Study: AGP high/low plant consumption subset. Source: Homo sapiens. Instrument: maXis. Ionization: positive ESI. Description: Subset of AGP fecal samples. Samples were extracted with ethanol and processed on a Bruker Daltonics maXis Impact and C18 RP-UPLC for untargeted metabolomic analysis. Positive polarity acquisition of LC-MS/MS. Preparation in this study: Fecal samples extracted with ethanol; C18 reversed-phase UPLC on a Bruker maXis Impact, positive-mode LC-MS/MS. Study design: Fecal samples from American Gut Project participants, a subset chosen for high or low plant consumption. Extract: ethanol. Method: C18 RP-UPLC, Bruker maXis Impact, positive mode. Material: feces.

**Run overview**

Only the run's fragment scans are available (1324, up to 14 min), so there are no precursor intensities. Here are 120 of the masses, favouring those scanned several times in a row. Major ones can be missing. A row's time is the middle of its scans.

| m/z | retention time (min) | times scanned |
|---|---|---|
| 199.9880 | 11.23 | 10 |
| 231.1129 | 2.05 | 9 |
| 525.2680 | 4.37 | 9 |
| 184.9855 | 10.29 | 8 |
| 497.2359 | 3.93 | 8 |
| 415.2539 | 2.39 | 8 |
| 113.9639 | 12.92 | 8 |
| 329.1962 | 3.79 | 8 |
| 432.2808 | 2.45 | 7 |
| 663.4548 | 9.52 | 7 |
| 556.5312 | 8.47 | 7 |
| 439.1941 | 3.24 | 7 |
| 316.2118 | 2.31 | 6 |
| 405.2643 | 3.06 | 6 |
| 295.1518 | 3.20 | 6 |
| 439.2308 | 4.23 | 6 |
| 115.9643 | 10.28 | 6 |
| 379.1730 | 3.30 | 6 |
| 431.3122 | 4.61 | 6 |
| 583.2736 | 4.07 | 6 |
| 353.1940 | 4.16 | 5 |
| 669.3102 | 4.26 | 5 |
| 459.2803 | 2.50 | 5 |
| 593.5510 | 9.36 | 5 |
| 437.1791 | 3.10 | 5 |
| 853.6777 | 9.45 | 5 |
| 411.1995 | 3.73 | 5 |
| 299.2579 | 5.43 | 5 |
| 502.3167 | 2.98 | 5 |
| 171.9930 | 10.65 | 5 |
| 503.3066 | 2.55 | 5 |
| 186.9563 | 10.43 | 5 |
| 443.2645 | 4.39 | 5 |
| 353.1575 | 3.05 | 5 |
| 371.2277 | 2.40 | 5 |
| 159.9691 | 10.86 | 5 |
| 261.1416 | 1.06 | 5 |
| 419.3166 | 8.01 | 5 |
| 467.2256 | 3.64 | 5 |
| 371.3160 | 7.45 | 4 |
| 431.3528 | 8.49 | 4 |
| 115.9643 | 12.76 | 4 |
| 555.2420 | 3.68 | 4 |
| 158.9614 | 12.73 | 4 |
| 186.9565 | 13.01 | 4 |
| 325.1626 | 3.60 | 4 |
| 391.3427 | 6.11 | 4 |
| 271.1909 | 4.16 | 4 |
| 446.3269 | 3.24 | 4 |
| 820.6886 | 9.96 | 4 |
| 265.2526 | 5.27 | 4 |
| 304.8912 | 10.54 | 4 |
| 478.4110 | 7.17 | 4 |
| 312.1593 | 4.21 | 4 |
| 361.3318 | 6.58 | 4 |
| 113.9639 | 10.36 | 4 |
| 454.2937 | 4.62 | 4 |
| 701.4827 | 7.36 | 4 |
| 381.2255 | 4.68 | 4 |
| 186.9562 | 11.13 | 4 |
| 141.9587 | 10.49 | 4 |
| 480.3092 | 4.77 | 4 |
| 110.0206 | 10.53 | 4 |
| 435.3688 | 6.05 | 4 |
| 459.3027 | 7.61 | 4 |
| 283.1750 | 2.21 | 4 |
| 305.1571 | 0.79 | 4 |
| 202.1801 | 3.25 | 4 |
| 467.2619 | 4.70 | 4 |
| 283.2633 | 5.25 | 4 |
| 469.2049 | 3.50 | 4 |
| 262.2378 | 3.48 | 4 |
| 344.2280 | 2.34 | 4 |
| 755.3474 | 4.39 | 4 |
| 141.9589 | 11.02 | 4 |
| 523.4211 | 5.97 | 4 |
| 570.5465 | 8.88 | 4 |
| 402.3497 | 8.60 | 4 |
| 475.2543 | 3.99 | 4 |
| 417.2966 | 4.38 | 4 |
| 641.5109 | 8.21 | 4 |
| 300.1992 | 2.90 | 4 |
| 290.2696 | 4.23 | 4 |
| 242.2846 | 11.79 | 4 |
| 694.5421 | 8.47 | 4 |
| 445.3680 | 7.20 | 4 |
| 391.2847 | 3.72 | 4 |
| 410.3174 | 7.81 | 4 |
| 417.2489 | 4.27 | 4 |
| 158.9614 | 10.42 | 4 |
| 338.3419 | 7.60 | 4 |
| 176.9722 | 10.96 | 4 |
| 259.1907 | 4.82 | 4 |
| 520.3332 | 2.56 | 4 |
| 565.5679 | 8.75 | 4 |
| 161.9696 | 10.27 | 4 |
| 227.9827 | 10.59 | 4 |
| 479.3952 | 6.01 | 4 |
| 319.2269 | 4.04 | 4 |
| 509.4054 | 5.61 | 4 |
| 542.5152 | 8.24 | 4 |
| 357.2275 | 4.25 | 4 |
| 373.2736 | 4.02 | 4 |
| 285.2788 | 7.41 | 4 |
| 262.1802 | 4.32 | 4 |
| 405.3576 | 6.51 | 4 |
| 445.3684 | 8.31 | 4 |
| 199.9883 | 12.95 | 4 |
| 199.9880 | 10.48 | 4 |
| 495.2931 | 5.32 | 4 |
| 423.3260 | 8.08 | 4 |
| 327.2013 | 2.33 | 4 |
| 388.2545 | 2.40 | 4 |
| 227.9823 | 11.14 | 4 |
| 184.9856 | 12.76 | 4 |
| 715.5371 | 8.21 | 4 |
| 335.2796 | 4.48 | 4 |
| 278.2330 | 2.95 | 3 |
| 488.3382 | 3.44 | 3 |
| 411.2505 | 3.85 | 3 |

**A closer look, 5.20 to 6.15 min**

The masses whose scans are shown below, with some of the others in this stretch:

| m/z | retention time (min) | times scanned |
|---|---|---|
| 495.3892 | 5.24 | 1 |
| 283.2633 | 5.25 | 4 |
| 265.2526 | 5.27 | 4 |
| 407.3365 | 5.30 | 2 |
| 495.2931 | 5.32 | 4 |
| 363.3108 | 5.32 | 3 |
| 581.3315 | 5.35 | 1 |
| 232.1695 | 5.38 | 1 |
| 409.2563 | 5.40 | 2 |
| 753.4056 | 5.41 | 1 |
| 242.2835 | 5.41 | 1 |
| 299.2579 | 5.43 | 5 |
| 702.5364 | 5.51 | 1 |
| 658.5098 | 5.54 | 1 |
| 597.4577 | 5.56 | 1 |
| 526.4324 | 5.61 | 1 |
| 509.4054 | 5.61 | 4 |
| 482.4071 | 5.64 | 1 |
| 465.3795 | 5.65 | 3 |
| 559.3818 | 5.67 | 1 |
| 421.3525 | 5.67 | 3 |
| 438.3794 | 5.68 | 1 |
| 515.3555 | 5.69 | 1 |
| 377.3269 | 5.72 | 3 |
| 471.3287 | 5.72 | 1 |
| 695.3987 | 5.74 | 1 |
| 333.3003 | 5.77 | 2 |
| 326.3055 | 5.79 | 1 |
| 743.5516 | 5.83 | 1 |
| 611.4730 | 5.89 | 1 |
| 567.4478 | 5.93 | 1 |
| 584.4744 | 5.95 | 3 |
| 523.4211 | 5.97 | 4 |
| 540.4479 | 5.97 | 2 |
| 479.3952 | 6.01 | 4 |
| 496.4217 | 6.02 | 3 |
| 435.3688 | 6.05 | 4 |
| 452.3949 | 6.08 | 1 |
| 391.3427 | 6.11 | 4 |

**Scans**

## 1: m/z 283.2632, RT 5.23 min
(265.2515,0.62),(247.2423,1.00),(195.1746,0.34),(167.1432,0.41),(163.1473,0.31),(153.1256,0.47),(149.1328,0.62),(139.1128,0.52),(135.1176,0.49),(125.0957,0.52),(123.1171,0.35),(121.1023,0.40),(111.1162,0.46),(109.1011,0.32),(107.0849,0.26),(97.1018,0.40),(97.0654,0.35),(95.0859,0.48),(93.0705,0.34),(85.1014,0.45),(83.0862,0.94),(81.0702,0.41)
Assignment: The ion is C18H35O2+. Estimated probability 1.00.
Fragment ions: 81.0702 C6H9+; 83.0862 C6H11+; 85.1014 C6H13+; 93.0705 C7H9+; 95.0859 C7H11+; 97.0654 C6H9O+; 97.1018 C7H13+; 107.0849 C8H11+; 109.1011 C8H13+; 111.1162 C8H15+; 121.1023 C9H13+; 123.1171 C9H15+; 125.0957 C8H13O+; 135.1176 C10H15+; 139.1128 C9H15O+; 149.1328 C11H17+; 167.1432 C11H19O+; 195.1746 C13H23O+ (C5H12O lost); 247.2423 C18H31+ (2 H2O lost)

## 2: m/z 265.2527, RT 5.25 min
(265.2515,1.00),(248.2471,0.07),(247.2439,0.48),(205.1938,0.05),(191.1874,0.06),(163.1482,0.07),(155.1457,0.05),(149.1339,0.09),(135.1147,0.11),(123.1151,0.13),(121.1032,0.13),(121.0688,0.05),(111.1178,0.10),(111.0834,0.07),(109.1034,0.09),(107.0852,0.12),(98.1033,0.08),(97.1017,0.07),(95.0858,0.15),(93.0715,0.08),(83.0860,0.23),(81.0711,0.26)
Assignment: Small ions: 163.1482 C12H19+, 107.0852 C8H11+, 97.1017 C7H13+, 95.0858 C7H11+, 83.0860 C6H11+. No formula scored well. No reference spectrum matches.

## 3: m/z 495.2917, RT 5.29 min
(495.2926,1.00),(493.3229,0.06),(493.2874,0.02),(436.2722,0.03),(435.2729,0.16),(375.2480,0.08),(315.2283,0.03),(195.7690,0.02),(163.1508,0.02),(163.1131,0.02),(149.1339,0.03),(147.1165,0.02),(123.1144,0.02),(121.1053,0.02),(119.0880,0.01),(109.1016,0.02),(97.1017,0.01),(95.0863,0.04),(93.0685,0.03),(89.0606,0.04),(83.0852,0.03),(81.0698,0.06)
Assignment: Ion formula probably C25H44NaO8+. A better scan would help confirm this. Estimated probability 0.69.
Fragment ions: 81.0698 C6H9+; 83.0852 C6H11+; 89.0606 C4H9O2+; 95.0863 C7H11+; 97.1017 C7H13+; 109.1016 C8H13+; 147.1165 C11H15+; 435.2729 C23H40NaO6+ (C2H4O2 lost); 495.2926 C25H44NaO8+ precursor

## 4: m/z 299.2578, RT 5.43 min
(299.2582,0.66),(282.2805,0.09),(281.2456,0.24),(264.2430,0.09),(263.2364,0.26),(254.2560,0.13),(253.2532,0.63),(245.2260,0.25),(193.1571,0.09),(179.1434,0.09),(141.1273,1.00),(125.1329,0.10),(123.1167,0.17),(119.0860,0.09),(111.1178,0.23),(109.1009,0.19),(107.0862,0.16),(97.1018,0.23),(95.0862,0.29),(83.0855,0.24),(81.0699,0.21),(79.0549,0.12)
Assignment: The ion is C18H35O3+. Estimated probability 1.00.
Fragment ions: 79.0549 C6H7+; 81.0699 C6H9+; 83.0855 C6H11+; 95.0862 C7H11+; 97.1018 C7H13+; 107.0862 C8H11+; 109.1009 C8H13+; 111.1178 C8H15+; 119.0860 C9H11+; 123.1167 C9H15+; 125.1329 C9H17+; 141.1273 C9H17O+; 245.2260 C18H29+ (3 H2O lost); 253.2532 C17H33O+ (CH2O2 lost); 299.2582 C18H35O3+ precursor

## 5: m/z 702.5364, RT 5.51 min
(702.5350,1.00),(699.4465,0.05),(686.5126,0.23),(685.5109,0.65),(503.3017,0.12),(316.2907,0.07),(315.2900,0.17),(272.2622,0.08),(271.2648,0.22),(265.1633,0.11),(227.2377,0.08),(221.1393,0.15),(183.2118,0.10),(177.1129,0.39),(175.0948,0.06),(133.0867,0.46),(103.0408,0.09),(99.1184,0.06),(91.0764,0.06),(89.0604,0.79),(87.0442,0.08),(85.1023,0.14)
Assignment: Tentatively CCCCCCCCCCCCCOCCOCCOCCOCCOCCOCCOCCOCCOCCOCCOCCO or a related isomer (C35H72O12, [M+NH4]+). Estimated probability 0.51.
Possible structures for C35H72O12 [M+NH4]+ (probability): CCCCCCCCCCCCCOCCOCCOCCOCCOCCOCCOCCOCCOCCOCCOCCO (41%); CC(C)CCCCCCCCCCOCCOCCOCCOCCOCCOCCOCCOCCOCCOCCOCCO (7%); not listed (52%)
Fragment ions: 85.1023 C6H13+; 87.0442 C4H7O2+; 89.0604 C4H9O2+; 91.0764 C4H11O2+; 133.0867 C6H13O3+; 177.1129 C8H17O4+; 183.2118 C13H27+; 221.1393 C10H21O5+; 227.2377 C15H31O+; 315.2900 C19H39O3+; 685.5109 C35H73O12+ (NH3 lost); 702.5350 C35H76NO12+ precursor

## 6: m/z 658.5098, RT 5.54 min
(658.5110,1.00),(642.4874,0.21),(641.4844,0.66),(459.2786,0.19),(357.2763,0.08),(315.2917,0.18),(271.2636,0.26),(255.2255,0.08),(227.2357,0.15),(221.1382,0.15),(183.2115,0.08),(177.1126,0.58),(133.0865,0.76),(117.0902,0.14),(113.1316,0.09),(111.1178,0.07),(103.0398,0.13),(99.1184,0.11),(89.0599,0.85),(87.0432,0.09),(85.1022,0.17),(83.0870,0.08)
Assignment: The ion is C33H72NO11+. Estimated probability 0.99. Class: Organooxygen compounds.
Fragment ions: 85.1022 C6H13+; 89.0599 C4H9O2+; 103.0398 C4H7O3+; 111.1178 C8H15+; 133.0865 C6H13O3+; 177.1126 C8H17O4+; 183.2115 C13H27+; 221.1382 C10H21O5+; 271.2636 C17H35O2+; 315.2917 C22H37N+•; 641.4844 C33H69O11+ (NH3 lost); 658.5110 C33H72NO11+ precursor

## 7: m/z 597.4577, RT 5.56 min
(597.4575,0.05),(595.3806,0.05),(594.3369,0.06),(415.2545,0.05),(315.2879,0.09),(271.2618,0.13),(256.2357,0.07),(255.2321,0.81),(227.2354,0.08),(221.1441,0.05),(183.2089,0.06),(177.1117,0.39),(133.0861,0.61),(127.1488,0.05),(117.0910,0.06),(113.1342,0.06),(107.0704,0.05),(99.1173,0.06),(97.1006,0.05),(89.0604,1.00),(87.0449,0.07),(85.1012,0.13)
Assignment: Ion formula probably C31H65O10+. The call may need more than this one scan. Estimated probability 0.67.
Possible structures for C31H64O10 [M+H]+ (probability): CCCCOC(C)COC(C)COC(C)COC(C)COC(C)COC(C)COC(C)COC(C)COC(C)CO (10%); CCCCOCC(C)OCC(C)OCC(C)OCC(C)OCC(C)OCC(C)OCC(C)OCC(C)OCC(C)O (10%); not listed (80%)
Fragment ions: 85.1012 C6H13+; 87.0449 C4H7O2+; 89.0604 C4H9O2+; 97.1006 C7H13+; 99.1173 C7H15+; 107.0704 C4H11O3+; 117.0910 C6H13O2+; 127.1488 C9H19+; 133.0861 C6H13O3+; 177.1117 C8H17O4+; 255.2321 C16H31O2+; 415.2545 C18H39O10+; 597.4575 C31H65O10+ precursor

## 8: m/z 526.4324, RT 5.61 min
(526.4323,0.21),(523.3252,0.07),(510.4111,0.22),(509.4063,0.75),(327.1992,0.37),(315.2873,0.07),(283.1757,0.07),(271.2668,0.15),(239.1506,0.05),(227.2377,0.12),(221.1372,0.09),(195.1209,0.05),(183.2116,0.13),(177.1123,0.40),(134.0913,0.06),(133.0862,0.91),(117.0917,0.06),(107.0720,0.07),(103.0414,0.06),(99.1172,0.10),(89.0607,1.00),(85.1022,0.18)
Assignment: Ion formula probably C27H60NO8+. Another ion of the same compound would help confirm this. Estimated probability 0.73.
Fragment ions: 85.1022 C6H13+; 99.1172 C7H15+; 117.0917 C6H13O2+; 183.2116 C13H27+; 227.2377 C15H31O+; 283.1757 C12H27O7+; 509.4063 C27H57O8+ (NH3 lost); 526.4323 C27H60NO8+ precursor

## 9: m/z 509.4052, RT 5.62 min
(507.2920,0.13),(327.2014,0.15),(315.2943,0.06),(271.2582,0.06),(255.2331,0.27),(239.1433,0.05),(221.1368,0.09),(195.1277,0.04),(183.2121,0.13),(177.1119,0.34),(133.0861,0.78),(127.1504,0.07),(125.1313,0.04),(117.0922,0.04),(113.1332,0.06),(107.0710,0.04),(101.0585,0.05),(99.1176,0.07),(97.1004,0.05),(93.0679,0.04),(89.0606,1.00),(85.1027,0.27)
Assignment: C27H57O8+; most likely C27H56O8 as [M+H]+. No structure assigned. Estimated probability 0.90. Class: Organooxygen compounds.
Possible structures for C27H56O8 [M+H]+ (probability): CCCCCCCCCCCCCOCCOCCOCCOCCOCCOCCOCCO (11%); CC(C)CCCCCCCCCCOCCOCCOCCOCCOCCOCCOCCO (5%); not listed (84%)
Fragment ions: 97.1004 C7H13+; 99.1176 C7H15+; 107.0710 C4H11O3+; 113.1332 C8H17+; 117.0922 C6H13O2+; 183.2121 C13H27+; 255.2331 C16H31O2+; 327.2014 C14H31O8+

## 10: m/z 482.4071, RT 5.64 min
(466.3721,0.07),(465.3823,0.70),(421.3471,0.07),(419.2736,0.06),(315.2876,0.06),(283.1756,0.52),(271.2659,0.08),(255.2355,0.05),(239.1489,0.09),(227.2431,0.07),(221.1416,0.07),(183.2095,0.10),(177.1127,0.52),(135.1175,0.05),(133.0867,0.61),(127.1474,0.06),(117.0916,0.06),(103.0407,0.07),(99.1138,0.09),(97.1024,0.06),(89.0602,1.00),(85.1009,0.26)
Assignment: C25H56NO7+; most likely C25H52O7 as [M+NH4]+. No structure assigned. Estimated probability 0.96. Class: Organooxygen compounds.
Fragment ions: 85.1009 C6H13+; 117.0916 C6H13O2+; 127.1474 C9H19+; 135.1175 C10H15+; 239.1489 C10H23O6+; 283.1756 C12H27O7+

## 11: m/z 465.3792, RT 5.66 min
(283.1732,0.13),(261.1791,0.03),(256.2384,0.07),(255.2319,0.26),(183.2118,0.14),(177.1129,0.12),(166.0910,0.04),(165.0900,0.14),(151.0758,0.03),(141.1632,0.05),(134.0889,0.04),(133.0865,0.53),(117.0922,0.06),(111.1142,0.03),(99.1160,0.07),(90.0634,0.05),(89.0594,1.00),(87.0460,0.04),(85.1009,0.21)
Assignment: Appears at about the same time as scan 10, and together they fit one molecule, C25H52O7, as [M+NH4]+ there and [M+H]+ here. So this ion is probably C25H53O7+.
Fragment ions: 85.1009 C6H13+; 117.0922 C6H13O2+; 141.1632 C10H21+; 183.2118 C13H27+; 255.2319 C16H31O2+

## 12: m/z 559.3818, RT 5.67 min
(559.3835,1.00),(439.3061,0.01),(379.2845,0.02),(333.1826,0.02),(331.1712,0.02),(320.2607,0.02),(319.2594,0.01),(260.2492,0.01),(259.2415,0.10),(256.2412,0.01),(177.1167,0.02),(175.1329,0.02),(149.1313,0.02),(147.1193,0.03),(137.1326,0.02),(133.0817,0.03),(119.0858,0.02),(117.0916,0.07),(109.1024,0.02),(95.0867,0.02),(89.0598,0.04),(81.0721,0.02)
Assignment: Ion formula probably C28H56NaO9+. Another ion of the same compound would help confirm this.

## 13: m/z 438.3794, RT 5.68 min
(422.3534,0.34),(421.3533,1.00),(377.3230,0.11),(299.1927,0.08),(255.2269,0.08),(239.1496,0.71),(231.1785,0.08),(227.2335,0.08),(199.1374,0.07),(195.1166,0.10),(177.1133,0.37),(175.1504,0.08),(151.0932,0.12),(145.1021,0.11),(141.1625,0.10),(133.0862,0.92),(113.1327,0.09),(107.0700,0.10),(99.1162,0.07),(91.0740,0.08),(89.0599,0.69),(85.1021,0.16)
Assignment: C23H52NO6+; most likely C23H48O6 as [M+NH4]+. No structure assigned. Estimated probability 0.94. Class: Organooxygen compounds.
Fragment ions: 85.1021 C6H13+; 99.1162 C7H15+; 107.0700 C4H11O3+; 113.1327 C8H17+; 145.1021 C11H13+; 239.1496 C10H23O6+; 421.3533 C23H49O6+ (NH3 lost)

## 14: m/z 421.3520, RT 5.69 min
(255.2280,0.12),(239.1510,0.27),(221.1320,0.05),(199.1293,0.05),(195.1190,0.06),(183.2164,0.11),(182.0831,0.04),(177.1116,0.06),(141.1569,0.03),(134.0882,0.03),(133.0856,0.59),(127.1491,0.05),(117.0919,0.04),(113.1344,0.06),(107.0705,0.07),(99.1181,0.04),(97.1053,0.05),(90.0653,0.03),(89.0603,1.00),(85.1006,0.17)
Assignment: Appears at about the same time as scan 13, and the two masses fit one molecule, C23H48O6, as [M+NH4]+ there and [M+H]+ here. Tentatively 2-[2-[2-[2-(2-tridecoxyethoxy)ethoxy]ethoxy]ethoxy]ethanol, CCCCCCCCCCCCCOCCOCCOCCOCCOCCO or a related isomer (C23H48O6, [M+H]+). Estimated probability 0.51.
Possible structures for C23H48O6 [M+H]+ (probability): 2-[2-[2-[2-(2-tridecoxyethoxy)ethoxy]ethoxy]ethoxy]ethanol, CCCCCCCCCCCCCOCCOCCOCCOCCOCCO (39%); CC(C)CC(C)CC(C)CC(C)COCCOCCOCCOCCOCCO (4%); CC(C)CC(C)CCCC(C)CCOCCOCCOCCOCCOCCO (3%); not listed (54%)
Fragment ions: 85.1006 C6H13+; 107.0705 C4H11O3+; 127.1491 C9H19+

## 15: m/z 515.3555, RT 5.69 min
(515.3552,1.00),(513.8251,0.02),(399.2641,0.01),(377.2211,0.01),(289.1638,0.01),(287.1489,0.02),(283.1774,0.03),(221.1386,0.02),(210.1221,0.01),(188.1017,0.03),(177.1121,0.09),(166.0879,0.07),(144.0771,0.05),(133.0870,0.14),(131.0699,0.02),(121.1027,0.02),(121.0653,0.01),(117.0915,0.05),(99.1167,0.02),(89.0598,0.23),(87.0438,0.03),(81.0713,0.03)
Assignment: Small ions: 144.0771 C5H10N3O2+, 121.0653 C8H9O+, 117.0915 C6H13O2+, 99.1167 C7H15+, 89.0598 C4H9O2+, 87.0438 C4H7O2+. Often a marker: 89.0598 (polyethylene glycol unit); isomers are possible. No formula scored well. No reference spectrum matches.

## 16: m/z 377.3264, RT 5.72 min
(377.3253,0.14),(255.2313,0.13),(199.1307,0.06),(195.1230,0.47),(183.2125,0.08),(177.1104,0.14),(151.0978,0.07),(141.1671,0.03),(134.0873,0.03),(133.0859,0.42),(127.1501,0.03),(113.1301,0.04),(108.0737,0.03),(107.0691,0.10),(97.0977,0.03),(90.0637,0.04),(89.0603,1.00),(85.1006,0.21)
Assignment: Small ions: 151.0978 C7H11N4+, 133.0859 C6H13O3+, 89.0603 C4H9O2+. Often a marker: 133.0859 (polyethylene glycol unit), 89.0603 (polyethylene glycol unit); isomers are possible. Candidate ion formulas, none certain: C21H45O5+, score 0.40. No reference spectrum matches.

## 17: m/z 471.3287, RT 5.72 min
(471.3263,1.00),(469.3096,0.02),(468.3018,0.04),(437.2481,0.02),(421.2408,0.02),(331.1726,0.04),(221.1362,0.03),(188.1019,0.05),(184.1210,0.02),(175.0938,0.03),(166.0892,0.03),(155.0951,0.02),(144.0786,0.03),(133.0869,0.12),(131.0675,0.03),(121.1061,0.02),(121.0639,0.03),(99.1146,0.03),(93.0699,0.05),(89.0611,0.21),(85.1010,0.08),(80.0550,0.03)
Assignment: Small ions: 93.0699 C7H9+, 85.1010 C6H13+. No formula scored well. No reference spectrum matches.

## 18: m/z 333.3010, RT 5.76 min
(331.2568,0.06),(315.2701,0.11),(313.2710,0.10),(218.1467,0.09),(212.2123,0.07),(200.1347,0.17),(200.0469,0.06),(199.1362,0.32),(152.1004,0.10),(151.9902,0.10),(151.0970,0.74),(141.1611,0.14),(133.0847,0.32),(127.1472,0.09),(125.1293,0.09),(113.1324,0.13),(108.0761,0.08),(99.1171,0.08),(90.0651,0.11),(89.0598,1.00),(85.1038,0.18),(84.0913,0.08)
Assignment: Small ions: 151.0970 C6H15O4+, 113.1324 C8H17+, 99.1171 C7H15+, 89.0598 C4H9O2+. Often a marker: 89.0598 (polyethylene glycol unit); isomers are possible. No formula scored well. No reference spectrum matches.

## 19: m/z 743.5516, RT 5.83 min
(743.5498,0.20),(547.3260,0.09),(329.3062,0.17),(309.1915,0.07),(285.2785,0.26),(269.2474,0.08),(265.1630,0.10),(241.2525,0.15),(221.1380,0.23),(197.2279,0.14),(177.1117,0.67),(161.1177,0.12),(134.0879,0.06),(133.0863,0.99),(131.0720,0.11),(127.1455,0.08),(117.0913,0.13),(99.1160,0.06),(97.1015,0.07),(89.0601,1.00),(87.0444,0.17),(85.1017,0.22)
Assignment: C38H79O13+; most likely C38H78O13 as [M+H]+. No structure assigned. Estimated probability 0.80. Class: Organooxygen compounds.
Possible structures for C38H78O13 [M+H]+ (probability): CCCCCCCCCCCCCCOCCOCCOCCOCCOCCOCCOCCOCCOCCOCCOCCOCCO (46%); not listed (54%)
Fragment ions: 85.1017 C6H13+; 87.0444 C4H7O2+; 89.0601 C4H9O2+; 97.1015 C7H13+; 99.1160 C7H15+; 117.0913 C6H13O2+; 133.0863 C6H13O3+; 161.1177 C8H17O3+; 177.1117 C8H17O4+; 221.1380 C10H21O5+; 241.2525 C16H33O+; 269.2474 C17H33O2+; 285.2785 C18H37O2+; 309.1915 C14H29O7+; 329.3062 C20H41O3+; 743.5498 C38H79O13+ precursor

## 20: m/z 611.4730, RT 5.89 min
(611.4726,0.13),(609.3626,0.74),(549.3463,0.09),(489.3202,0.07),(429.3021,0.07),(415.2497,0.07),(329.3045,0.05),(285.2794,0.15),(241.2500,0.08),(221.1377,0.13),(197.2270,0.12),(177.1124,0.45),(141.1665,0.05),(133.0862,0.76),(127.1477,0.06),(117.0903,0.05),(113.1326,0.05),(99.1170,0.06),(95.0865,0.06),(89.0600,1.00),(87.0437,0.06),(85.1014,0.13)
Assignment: Tentatively CCCCCCCCCCCCCCOCCOCCOCCOCCOCCOCCOCCOCCOCCO or a related isomer (C32H66O10, [M+H]+). Estimated probability 0.51. Class: Organooxygen compounds.
Possible structures for C32H66O10 [M+H]+ (probability): CCCCCCCCCCCCCCOCCOCCOCCOCCOCCOCCOCCOCCOCCO (22%); not listed (78%)
Fragment ions: 85.1014 C6H13+; 87.0437 C4H7O2+; 89.0600 C4H9O2+; 95.0865 C7H11+; 99.1170 C7H15+; 113.1326 C8H17+; 117.0903 C6H13O2+; 127.1477 C9H19+; 133.0862 C6H13O3+; 177.1124 C8H17O4+; 197.2270 C14H29+; 285.2794 C18H37O2+; 329.3045 C20H41O3+; 611.4726 C32H67O10+ precursor

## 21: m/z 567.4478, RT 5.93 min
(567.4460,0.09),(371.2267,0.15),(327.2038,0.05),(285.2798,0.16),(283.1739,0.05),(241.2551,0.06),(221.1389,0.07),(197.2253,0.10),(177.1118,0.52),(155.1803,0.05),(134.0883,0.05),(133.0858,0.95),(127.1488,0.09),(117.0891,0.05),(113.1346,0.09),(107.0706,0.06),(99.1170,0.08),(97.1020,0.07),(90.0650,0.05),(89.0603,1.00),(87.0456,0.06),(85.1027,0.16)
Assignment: Tentatively CCCCCCCCCCCCCCOCCOCCOCCOCCOCCOCCOCCOCCO or a related isomer (C30H62O9, [M+H]+). Estimated probability 0.51. Class: Organooxygen compounds.
Possible structures for C30H62O9 [M+H]+ (probability): CCCCCCCCCCCCCCOCCOCCOCCOCCOCCOCCOCCOCCO (30%); not listed (70%)
Fragment ions: 89.0603 C4H9O2+; 97.1020 C7H13+; 99.1170 C7H15+; 107.0706 C4H11O3+; 127.1488 C9H19+; 133.0858 C6H13O3+; 155.1803 C11H23+; 177.1118 C8H17O4+; 221.1389 C10H21O5+; 285.2798 C18H37O2+; 567.4460 C30H63O9+ precursor

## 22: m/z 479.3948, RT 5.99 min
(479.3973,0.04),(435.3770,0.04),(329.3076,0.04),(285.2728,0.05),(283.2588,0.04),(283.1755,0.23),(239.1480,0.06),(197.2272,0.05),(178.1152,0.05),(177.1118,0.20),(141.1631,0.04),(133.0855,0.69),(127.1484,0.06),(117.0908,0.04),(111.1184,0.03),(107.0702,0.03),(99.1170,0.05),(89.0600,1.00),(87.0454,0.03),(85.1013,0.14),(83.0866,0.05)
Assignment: C26H55O7+; most likely C26H54O7 as [M+H]+. No structure assigned. Estimated probability 0.94. Class: Organooxygen compounds.
Possible structures for C26H54O7 [M+H]+ (probability): 3,6,9,12,15,18-Hexaoxadotriacontan-1-ol, CCCCCCCCCCCCCCOCCOCCOCCOCCOCCOCCO (29%); CCCCCCCCCCCCC(C)OCCOCCOCCOCCOCCOCCO (in silico) (5%); not listed (66%)
Fragment ions: 83.0866 C6H11+; 85.1013 C6H13+; 99.1170 C7H15+; 127.1484 C9H19+; 141.1631 C10H21+; 197.2272 C14H29+; 283.1755 C12H27O7+; 479.3973 C26H55O7+ precursor

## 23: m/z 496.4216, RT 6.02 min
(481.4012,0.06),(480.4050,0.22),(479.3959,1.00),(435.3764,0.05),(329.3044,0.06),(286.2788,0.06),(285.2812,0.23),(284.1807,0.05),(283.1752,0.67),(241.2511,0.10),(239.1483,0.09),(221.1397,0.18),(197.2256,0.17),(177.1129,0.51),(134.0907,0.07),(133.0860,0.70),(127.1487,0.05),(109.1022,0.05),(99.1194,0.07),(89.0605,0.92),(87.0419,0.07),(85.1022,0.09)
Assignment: Appears at about the same time as scan 22, and together they fit one molecule, C26H54O7, as [M+H]+ there and [M+NH4]+ here. So this ion is probably C26H58NO7+.
Possible structures for C26H54O7 [M+NH4]+ (probability): 3,6,9,12,15,18-Hexaoxadotriacontan-1-ol, CCCCCCCCCCCCCCOCCOCCOCCOCCOCCOCCO (51%); not listed (49%)
Fragment ions: 85.1022 C6H13+; 109.1022 C8H13+; 127.1487 C9H19+; 283.1752 C12H27O7+; 479.3959 C26H55O7+ (NH3 lost)

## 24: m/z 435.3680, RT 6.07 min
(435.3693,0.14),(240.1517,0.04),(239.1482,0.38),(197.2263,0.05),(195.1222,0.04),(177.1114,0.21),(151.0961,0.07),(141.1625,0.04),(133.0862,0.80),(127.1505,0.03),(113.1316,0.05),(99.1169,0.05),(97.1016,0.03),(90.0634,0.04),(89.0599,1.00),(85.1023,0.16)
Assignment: Tentatively CCCCCCCCCCCCCCOCCOCCOCCOCCOCCO or a related isomer (C24H50O6, [M+H]+). Estimated probability 0.52. Class: Organooxygen compounds.
Possible structures for C24H50O6 [M+H]+ (probability): CCCCCCCCCCCCCCOCCOCCOCCOCCOCCO (38%); not listed (62%)
Fragment ions: 85.1023 C6H13+; 99.1169 C7H15+; 151.0961 C6H15O4+; 197.2263 C14H29+; 435.3693 C24H51O6+ precursor

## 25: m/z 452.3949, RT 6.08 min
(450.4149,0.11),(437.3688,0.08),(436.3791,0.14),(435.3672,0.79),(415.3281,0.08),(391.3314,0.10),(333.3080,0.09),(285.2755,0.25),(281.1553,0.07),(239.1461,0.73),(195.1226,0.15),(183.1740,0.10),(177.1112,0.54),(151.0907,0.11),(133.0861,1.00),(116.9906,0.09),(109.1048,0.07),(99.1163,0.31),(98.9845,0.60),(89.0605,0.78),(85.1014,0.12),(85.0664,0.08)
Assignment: Appears at about the same time as scan 24, and the two masses fit one molecule, C24H50O6, as [M+H]+ there and [M+NH4]+ here. The ion is then C24H54NO6+.

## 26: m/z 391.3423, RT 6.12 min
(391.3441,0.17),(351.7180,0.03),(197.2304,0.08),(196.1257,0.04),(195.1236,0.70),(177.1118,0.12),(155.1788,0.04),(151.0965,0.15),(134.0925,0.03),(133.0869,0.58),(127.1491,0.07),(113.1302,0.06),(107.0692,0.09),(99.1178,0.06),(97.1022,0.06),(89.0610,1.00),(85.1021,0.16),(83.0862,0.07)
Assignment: C22H47O5+; most likely C22H46O5 as [M+H]+. No structure assigned. Estimated probability 0.95. Class: Organooxygen compounds.
Possible structures for C22H46O5 [M+H]+ (probability): 2-[2-[2-(2-tetradecoxyethoxy)ethoxy]ethoxy]ethanol, CCCCCCCCCCCCCCOCCOCCOCCOCCO (54%); not listed (46%)
Fragment ions: 83.0862 C6H11+; 85.1021 C6H13+; 97.1022 C7H13+; 99.1178 C7H15+; 127.1491 C9H19+; 151.0965 C6H15O4+; 195.1236 C8H19O5+; 391.3441 C22H47O5+ precursor

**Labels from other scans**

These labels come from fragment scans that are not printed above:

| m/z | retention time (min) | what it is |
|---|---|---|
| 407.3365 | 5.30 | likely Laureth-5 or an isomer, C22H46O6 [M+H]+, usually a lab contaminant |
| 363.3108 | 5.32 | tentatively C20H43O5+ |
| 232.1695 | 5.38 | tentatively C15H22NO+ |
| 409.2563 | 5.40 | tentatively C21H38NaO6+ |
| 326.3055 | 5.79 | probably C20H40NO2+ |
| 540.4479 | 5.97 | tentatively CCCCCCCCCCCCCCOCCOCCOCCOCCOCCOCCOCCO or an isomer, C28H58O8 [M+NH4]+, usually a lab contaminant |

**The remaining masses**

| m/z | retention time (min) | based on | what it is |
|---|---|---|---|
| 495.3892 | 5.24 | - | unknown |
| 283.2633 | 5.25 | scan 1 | C18H35O2+ |
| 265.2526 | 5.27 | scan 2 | unknown |
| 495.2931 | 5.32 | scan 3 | tentatively C25H44NaO8+ |
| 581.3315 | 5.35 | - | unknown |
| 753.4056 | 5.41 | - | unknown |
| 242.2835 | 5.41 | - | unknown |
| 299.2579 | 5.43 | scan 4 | C18H35O3+ |
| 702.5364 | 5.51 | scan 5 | tentatively CCCCCCCCCCCCCOCCOCCOCCOCCOCCOCCOCCOCCOCCOCCOCCO or an isomer, C35H72O12 [M+NH4]+, usually a lab contaminant |
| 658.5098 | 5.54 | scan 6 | C33H72NO11+ |
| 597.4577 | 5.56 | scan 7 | tentatively C31H65O10+ |
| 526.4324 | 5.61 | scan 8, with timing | probably [M+NH4]+ of the molecule that gives 509.4054 (C27H56O8), in a PEG-type series, so probably a contaminant |
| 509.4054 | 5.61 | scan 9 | probably C27H56O8 [M+H]+, in a PEG-type series, so probably a contaminant |
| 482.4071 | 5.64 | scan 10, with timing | probably [M+NH4]+ of the molecule that gives 465.3795 (C25H52O7), in a PEG-type series, so probably a contaminant |
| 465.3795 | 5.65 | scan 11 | probably C25H52O7 [M+H]+, in a PEG-type series, so probably a contaminant |
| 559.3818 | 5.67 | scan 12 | tentatively C28H56NaO9+ |
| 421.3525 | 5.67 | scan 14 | tentatively 2-[2-[2-[2-(2-tridecoxyethoxy)ethoxy]ethoxy]ethoxy]ethanol or an isomer, C23H48O6 [M+H]+, usually a lab contaminant |
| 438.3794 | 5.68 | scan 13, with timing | probably [M+NH4]+ of the molecule that gives 421.3525 (C23H48O6), usually a lab contaminant |
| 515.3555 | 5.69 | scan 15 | unknown |
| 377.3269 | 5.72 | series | probably a PEG-type polymer or detergent, in a series with steps of C2H4O |
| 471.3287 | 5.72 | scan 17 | unknown |
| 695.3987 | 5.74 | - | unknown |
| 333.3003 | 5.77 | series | probably a PEG-type polymer or detergent, in a series with steps of C2H4O |
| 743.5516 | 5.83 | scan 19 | probably C38H78O13 [M+H]+ |
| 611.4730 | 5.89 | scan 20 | tentatively CCCCCCCCCCCCCCOCCOCCOCCOCCOCCOCCOCCOCCOCCO or an isomer, C32H66O10 [M+H]+, usually a lab contaminant |
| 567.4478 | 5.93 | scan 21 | tentatively CCCCCCCCCCCCCCOCCOCCOCCOCCOCCOCCOCCOCCO or an isomer, C30H62O9 [M+H]+, usually a lab contaminant |
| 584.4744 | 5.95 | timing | probably [M+NH4]+ of the molecule that gives 567.4478 (tentatively CCCCCCCCCCCCCCOCCOCCOCCOCCOCCOCCOCCOCCO or an isomer), usually a lab contaminant |
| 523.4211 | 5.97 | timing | probably [M+H]+ of the molecule that gives 540.4479 (tentatively CCCCCCCCCCCCCCOCCOCCOCCOCCOCCOCCOCCO or an isomer), usually a lab contaminant |
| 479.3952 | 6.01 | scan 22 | probably C26H54O7 [M+H]+, in a PEG-type series, so probably a contaminant |
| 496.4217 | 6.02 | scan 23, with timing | probably [M+NH4]+ of the molecule that gives 479.3952 (C26H54O7), in a PEG-type series, so probably a contaminant |
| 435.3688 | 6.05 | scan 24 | tentatively CCCCCCCCCCCCCCOCCOCCOCCOCCOCCO or an isomer, C24H50O6 [M+H]+, usually a lab contaminant |
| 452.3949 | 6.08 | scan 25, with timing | probably [M+NH4]+ of the molecule that gives 435.3688 (tentatively CCCCCCCCCCCCCCOCCOCCOCCOCCOCCO or an isomer), usually a lab contaminant |
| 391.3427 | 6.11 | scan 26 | probably C22H46O5 [M+H]+, in a PEG-type series, so probably a contaminant |

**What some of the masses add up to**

- At 5.61 min, 2 masses probably come from one molecule, C27H56O8, in a PEG-type series, so probably a contaminant: 509.4054 [M+H]+ and 526.4324 [M+NH4]+.
- At 5.65 min, 2 masses probably come from one molecule, C25H52O7, in a PEG-type series, so probably a contaminant: 465.3795 [M+H]+ and 482.4071 [M+NH4]+.
- At 5.67 min, 2 masses probably come from one molecule, tentatively 2-[2-[2-[2-(2-tridecoxyethoxy)ethoxy]ethoxy]ethoxy]ethanol or an isomer (C23H48O6), usually a lab contaminant: 421.3525 [M+H]+ and 438.3794 [M+NH4]+.
- At 5.93 min, 2 masses probably come from one molecule, tentatively CCCCCCCCCCCCCCOCCOCCOCCOCCOCCOCCOCCOCCO or an isomer (C30H62O9), usually a lab contaminant: 567.4478 [M+H]+ and 584.4744 [M+NH4]+.
- At 5.97 min, 2 masses probably come from one molecule, tentatively CCCCCCCCCCCCCCOCCOCCOCCOCCOCCOCCOCCO or an isomer (C28H58O8), usually a lab contaminant: 540.4479 [M+NH4]+ and 523.4211 [M+H]+.
- At 6.01 min, 2 masses probably come from one molecule, C26H54O7, in a PEG-type series, so probably a contaminant: 479.3952 [M+H]+ and 496.4217 [M+NH4]+.
- At 6.05 min, 2 masses probably come from one molecule, tentatively CCCCCCCCCCCCCCOCCOCCOCCOCCOCCO or an isomer (C24H50O6), usually a lab contaminant: 435.3688 [M+H]+ and 452.3949 [M+NH4]+.